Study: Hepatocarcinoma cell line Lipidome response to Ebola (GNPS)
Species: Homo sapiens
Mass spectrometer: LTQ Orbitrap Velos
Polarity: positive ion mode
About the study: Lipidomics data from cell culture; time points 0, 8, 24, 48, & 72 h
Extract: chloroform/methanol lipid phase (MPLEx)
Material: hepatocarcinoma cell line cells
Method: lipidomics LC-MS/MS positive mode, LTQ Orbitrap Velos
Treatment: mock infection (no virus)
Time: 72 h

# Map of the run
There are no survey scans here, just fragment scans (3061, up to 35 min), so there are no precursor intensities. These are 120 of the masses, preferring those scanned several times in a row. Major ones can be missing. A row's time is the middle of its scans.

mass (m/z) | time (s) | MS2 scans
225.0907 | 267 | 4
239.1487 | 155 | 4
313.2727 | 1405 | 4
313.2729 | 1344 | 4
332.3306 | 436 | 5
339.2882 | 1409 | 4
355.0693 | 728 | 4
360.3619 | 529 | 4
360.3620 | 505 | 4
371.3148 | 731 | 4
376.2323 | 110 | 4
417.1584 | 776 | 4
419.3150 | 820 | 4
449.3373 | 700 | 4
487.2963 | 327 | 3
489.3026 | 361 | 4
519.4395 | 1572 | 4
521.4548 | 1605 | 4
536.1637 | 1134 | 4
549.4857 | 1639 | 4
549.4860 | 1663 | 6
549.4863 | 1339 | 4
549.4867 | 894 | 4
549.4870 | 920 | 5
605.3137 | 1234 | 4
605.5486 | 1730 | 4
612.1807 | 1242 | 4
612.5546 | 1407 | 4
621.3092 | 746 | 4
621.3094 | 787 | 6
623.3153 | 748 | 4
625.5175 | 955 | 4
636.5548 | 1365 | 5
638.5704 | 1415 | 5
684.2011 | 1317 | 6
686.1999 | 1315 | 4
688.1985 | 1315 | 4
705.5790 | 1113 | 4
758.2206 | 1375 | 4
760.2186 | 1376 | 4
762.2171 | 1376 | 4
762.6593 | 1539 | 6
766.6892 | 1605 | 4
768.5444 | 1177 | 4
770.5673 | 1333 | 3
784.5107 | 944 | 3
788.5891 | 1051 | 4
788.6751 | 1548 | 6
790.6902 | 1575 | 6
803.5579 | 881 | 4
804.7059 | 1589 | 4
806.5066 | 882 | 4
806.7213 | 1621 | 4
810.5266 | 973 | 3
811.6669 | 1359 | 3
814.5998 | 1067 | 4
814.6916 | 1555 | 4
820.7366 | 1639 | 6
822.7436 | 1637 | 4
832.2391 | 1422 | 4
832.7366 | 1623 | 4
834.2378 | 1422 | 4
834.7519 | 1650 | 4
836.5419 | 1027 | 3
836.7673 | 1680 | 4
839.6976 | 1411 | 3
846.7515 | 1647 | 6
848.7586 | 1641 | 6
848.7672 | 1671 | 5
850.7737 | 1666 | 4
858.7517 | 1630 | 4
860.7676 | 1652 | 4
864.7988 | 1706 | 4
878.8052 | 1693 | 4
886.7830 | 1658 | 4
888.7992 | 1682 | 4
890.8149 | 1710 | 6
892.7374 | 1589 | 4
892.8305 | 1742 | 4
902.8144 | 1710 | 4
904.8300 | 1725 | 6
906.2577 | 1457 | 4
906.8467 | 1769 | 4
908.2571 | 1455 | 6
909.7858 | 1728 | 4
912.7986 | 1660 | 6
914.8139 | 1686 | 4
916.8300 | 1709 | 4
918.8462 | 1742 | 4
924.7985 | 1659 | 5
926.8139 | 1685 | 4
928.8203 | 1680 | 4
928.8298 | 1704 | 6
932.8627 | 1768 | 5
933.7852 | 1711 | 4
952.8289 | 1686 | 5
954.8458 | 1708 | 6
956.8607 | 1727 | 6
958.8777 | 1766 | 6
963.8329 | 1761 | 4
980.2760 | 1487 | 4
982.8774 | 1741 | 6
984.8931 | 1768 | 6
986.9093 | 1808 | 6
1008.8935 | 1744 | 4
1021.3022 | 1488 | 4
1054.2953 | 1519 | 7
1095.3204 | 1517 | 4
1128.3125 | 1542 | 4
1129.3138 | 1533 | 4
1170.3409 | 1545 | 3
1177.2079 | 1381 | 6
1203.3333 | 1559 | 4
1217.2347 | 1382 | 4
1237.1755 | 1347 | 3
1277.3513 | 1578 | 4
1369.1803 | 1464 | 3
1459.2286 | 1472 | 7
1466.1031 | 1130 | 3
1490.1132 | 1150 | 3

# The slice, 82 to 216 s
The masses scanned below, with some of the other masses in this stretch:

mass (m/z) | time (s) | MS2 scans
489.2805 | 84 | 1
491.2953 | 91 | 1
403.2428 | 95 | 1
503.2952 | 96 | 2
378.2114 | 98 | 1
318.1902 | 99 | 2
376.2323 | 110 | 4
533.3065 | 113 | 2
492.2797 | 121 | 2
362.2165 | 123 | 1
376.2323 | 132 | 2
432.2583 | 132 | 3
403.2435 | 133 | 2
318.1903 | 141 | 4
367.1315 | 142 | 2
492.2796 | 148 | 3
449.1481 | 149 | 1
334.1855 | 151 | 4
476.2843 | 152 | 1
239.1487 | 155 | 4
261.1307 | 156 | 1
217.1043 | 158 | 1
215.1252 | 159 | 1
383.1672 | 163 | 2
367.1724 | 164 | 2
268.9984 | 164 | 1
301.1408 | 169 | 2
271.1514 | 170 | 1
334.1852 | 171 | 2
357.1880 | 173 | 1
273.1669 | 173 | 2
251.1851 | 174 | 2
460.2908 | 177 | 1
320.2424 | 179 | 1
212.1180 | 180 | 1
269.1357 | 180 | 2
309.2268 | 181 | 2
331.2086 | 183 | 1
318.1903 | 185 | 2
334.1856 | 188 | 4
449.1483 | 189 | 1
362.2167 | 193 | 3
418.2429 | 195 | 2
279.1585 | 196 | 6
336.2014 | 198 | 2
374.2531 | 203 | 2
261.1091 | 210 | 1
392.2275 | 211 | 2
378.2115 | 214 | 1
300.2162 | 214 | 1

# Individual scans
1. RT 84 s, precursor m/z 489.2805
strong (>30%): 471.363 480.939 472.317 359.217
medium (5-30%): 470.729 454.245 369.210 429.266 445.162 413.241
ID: Tentative composition C26H42NaO7+. Much of the strong signal is not assigned to this ion.

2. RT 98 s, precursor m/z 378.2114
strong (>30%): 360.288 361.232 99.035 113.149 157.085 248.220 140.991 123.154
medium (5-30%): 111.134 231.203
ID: Unassigned.

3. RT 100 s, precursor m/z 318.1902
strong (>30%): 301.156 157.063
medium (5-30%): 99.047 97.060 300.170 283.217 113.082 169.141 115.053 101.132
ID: Tentative composition C15H28NO6+. A better scan would help confirm this. Much of the strong signal is not assigned to this ion.

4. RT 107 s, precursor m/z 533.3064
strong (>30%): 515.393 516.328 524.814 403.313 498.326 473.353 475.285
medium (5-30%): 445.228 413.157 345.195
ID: Tentative composition C28H46NaO8+. A better scan would help confirm this. Much of the strong signal is not assigned to this ion.

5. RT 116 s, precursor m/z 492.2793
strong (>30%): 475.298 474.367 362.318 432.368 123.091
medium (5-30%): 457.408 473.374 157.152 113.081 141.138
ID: Ion formula C23H42NO10+; adduct and structure open. A better scan would help confirm this. Much of the strong signal is not assigned to this ion.

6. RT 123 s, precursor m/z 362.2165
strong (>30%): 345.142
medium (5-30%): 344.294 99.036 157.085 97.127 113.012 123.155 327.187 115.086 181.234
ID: Ion formula C17H32NO7+; adduct and structure open. A better scan would help confirm this. Much of the strong signal is not assigned to this ion.

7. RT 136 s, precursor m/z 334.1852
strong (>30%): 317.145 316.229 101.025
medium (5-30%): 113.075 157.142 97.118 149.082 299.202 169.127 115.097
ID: Low-mass fragments fit 149.082 C7H9N4+.

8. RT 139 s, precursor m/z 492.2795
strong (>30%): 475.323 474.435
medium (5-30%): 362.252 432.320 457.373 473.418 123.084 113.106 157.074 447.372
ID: Ion formula C23H42NO10+; adduct and structure open. A better scan would help confirm this. Much of the strong signal is not assigned to this ion.

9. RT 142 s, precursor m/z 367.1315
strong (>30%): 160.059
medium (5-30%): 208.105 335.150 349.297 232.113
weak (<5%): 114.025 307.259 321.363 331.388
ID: Tentatively COC(=O)C(NC(=O)Cc1ccccc1)C1NC(C(=O)O)C(C)(C)S1 (C17H22N2O5S, [M+H]+). A better scan would help confirm this. (p = 0.67).
Peak assignments: 160.059 C6H10NO4+
Structure candidates for C17H22N2O5S [M+H]+, most likely first: 0.67 COC(=O)C(NC(=O)Cc1ccccc1)C1NC(C(=O)O)C(C)(C)S1 | 0.33 something else

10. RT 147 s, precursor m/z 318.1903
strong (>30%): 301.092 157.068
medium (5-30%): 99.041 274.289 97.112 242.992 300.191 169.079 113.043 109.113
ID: Ion formula C15H28NO6+; adduct and structure open. A better scan would help confirm this. Much of the strong signal is not assigned to this ion.

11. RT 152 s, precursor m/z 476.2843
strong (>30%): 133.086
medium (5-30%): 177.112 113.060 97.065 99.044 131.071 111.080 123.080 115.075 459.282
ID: Tentative composition C23H42NO9+. (p = 0.75).
Peak assignments: 177.112 C8H17O4+ | 133.086 C6H13O3+ | 131.071 C6H11O3+ | 123.080 C8H11O+ | 115.075 C6H11O2+ | 113.060 C6H9O2+ | 111.080 C7H11O+ | 99.044 C5H7O2+ | 97.065 C6H9O+

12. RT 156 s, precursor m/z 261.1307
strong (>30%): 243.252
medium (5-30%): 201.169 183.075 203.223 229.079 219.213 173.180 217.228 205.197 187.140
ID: Tentative composition C10H22NaO6+. This ion alone may not settle the call. Much of the strong signal is not assigned to this ion.

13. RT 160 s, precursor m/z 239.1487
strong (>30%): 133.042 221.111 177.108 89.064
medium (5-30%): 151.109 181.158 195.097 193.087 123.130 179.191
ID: Ion formula C10H23O6+; adduct and structure open. A better scan would help confirm this. Much of the strong signal is not assigned to this ion.

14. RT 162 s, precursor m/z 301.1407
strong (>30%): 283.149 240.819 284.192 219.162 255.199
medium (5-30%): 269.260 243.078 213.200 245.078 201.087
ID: Tentative composition C16H22NaO4+. A better scan would help confirm this. Much of the strong signal is not assigned to this ion.

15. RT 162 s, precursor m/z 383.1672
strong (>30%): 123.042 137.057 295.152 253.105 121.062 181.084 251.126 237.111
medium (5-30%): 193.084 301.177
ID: Likely formula C17H28O8 ([M+Na]+, ion C17H28NaO8+). A better scan would help confirm this. (p = 0.74).
Peak assignments: 295.152 C14H24NaO5+ (C3H4O3 lost) | 253.105 C11H18NaO5+ | 251.126 C12H20NaO4+ | 193.084 C9H14NaO3+ | 181.084 C8H14NaO3+ | 137.057 C6H10NaO2+ | 123.042 C5H8NaO2+ | 121.062 C6H10NaO+

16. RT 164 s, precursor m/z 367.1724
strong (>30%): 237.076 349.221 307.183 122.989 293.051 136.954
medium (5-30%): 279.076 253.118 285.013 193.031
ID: Tentative composition C17H28NaO7+. A better scan would help confirm this. Much of the strong signal is not assigned to this ion.

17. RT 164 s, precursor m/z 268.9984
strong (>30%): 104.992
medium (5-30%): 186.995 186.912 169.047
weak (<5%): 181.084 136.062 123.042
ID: Probably not a sample metabolite as such: salt cluster ion, C6H9O6Na4+. A better scan would help confirm this. (p = 0.95)

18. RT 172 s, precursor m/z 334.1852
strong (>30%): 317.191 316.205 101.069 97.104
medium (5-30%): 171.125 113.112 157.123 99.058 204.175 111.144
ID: Tentative composition C15H28NO7+. A better scan would help confirm this. Much of the strong signal is not assigned to this ion.

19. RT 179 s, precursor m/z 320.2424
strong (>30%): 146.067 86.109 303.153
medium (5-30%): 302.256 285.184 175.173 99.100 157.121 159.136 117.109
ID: Tentative composition C16H34NO5+. A better scan would help confirm this. Much of the strong signal is not assigned to this ion.

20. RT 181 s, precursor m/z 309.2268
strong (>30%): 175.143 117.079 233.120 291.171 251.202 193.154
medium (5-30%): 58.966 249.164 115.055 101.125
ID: Ion formula C15H33O6+; adduct and structure open. A better scan would help confirm this. Much of the strong signal is not assigned to this ion.

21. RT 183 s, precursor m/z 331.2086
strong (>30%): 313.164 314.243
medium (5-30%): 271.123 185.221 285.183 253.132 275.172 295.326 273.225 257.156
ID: Ion formula C15H32NaO6+; adduct and structure open. This ion alone may not settle the call. Much of the strong signal is not assigned to this ion.

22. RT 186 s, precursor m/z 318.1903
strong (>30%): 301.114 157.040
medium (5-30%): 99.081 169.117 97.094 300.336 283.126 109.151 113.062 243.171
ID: Ion formula C15H28NO6+; adduct and structure open. A better scan would help confirm this. Much of the strong signal is not assigned to this ion.

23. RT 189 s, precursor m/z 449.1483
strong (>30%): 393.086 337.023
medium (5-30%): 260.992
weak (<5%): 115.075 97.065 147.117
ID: Mass differences fit C4H8 to 393.086. Formula candidates: C20H25N4O6S+, score 0.26.

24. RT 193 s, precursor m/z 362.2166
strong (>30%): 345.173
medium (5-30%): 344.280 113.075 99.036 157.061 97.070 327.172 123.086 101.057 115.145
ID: Ion formula C17H32NO7+; adduct and structure open. A better scan would help confirm this. Much of the strong signal is not assigned to this ion.

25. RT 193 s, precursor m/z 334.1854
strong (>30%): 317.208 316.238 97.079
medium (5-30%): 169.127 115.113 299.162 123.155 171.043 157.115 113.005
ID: Tentative composition C15H28NO7+. A better scan would help confirm this. Much of the strong signal is not assigned to this ion.

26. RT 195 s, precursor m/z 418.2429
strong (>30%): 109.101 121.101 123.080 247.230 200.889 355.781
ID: Tentative composition C20H36NO8+. A better scan would help confirm this. (p = 0.78).
Peak assignments: 247.230 C17H29N+• | 123.080 C8H11O+ | 121.101 C9H13+ | 109.101 C8H13+
Structure candidates, most likely first: 0.07 mycalamide C, C=C1CC(OC)(C(O)C(=O)NCC2OC(CO)C(C)(C)C(O)C2O)OC(C)C1C as [M+H]+ | 0.03 CCCCC(O)C=CC(=O)OC1C(C)OC2(CO)C(O)C(C)C(=O)OC2C1C as [M+NH4]+ | 0.90 something else

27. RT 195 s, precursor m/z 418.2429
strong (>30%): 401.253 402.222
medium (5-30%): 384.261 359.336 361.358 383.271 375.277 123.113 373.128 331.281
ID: Tentative composition C20H36NO8+. A better scan would help confirm this. Much of the strong signal is not assigned to this ion.

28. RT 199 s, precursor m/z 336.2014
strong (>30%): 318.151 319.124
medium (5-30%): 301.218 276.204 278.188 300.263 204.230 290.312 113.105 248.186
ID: Tentative composition C15H30NO7+. This ion alone may not settle the call. Much of the strong signal is not assigned to this ion.

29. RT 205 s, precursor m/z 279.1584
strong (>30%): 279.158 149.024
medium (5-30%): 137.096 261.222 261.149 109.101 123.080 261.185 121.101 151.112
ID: Likely formula C16H22O4 ([M+H]+, ion C16H23O4+). A better scan would help confirm this. (p = 0.89).
Peak assignments: 279.158 C16H23O4+ (precursor) | 261.149 C16H21O3+ (H2O lost) | 151.112 C10H15O+ | 149.024 C8H5O3+ | 137.096 C9H13O+ | 123.080 C8H11O+ | 121.101 C9H13+ | 109.101 C8H13+
Structure candidates for C16H22O4 [M+H]+, most likely first: 0.11 Dibutyl phthalate, CCCCOC(=O)c1ccccc1C(=O)OCCCC | 0.89 something else

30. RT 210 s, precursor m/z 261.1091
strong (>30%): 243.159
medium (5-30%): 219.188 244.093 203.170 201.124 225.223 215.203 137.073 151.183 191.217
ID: Tentative composition C13H18NaO4+. Much of the strong signal is not assigned to this ion.

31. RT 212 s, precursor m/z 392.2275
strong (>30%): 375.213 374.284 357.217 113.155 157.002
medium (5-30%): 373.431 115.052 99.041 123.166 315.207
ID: Tentative composition C18H34NO8+. A better scan would help confirm this. Much of the strong signal is not assigned to this ion.

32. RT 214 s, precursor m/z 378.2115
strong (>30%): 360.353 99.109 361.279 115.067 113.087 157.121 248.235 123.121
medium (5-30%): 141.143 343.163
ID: Unknown.

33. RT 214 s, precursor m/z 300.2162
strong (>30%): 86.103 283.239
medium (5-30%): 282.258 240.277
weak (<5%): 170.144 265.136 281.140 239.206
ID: Ion formula C16H30NO4+; adduct and structure open. A better scan would help confirm this. Much of the strong signal is not assigned to this ion.

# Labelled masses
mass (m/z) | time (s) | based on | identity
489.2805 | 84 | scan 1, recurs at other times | tentatively C26H42NaO7+ (the spectrum may be mixed) (perhaps background, or a peak's tail)
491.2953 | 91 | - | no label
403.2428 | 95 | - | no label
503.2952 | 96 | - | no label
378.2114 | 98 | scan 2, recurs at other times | no label (perhaps background, or a peak's tail)
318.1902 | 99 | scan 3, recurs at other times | tentatively C15H28NO6+ (the spectrum may be mixed) (perhaps background, or a peak's tail)
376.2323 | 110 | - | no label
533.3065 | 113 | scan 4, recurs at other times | tentatively C28H46NaO8+ (the spectrum may be mixed) (perhaps background, or a peak's tail)
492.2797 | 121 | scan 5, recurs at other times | probably C23H42NO10+ (the spectrum may be mixed) (perhaps background, or a peak's tail)
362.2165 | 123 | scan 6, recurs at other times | probably C17H32NO7+ (the spectrum may be mixed) (perhaps background, or a peak's tail)
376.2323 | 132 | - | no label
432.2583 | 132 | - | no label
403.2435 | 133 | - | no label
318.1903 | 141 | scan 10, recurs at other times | probably C15H28NO6+ (the spectrum may be mixed) (perhaps background, or a peak's tail)
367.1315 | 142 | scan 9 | tentatively COC(=O)C(NC(=O)Cc1ccccc1)C1NC(C(=O)O)C(C)(C)S1, C17H22N2O5S [M+H]+
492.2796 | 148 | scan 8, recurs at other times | probably C23H42NO10+ (the spectrum may be mixed) (perhaps background, or a peak's tail)
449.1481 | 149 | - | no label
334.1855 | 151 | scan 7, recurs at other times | no label (perhaps background, or a peak's tail)
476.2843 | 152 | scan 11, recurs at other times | tentatively C23H42NO9+ (perhaps background, or a peak's tail)
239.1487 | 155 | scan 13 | probably C10H23O6+ (the spectrum may be mixed)
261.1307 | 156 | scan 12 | tentatively C10H22NaO6+ (the spectrum may be mixed)
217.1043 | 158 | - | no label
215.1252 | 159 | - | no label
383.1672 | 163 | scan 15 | probably C17H28O8 [M+Na]+
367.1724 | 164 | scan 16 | tentatively C17H28NaO7+ (the spectrum may be mixed)
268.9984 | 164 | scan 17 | probably a salt cluster ion
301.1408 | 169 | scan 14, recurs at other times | tentatively C16H22NaO4+ (the spectrum may be mixed) (perhaps background, or a peak's tail)
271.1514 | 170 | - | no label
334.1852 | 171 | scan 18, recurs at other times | tentatively C15H28NO7+ (the spectrum may be mixed) (perhaps background, or a peak's tail)
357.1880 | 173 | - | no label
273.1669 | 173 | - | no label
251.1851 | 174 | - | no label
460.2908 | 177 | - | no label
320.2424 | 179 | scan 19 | tentatively C16H34NO5+ (the spectrum may be mixed)
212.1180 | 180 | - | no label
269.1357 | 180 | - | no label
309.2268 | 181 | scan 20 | probably C15H33O6+ (the spectrum may be mixed)
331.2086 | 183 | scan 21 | probably C15H32NaO6+ (the spectrum may be mixed)
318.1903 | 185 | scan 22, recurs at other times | probably C15H28NO6+ (the spectrum may be mixed) (perhaps background, or a peak's tail)
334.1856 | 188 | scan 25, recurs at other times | tentatively C15H28NO7+ (the spectrum may be mixed) (perhaps background, or a peak's tail)
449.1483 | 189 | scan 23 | no label
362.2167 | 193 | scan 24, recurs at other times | probably C17H32NO7+ (the spectrum may be mixed) (perhaps background, or a peak's tail)
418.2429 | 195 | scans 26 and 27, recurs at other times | tentatively C20H36NO8+ (perhaps background, or a peak's tail)
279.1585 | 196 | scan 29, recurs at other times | probably C16H22O4 [M+H]+ (perhaps background, or a peak's tail)
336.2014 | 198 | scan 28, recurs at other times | tentatively C15H30NO7+ (the spectrum may be mixed) (perhaps background, or a peak's tail)
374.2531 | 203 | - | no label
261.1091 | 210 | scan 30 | tentatively C13H18NaO4+ (the spectrum may be mixed)
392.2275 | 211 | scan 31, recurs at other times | tentatively C18H34NO8+ (the spectrum may be mixed) (perhaps background, or a peak's tail)
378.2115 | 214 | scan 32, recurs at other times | no label (perhaps background, or a peak's tail)
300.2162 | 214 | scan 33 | probably C16H30NO4+ (the spectrum may be mixed)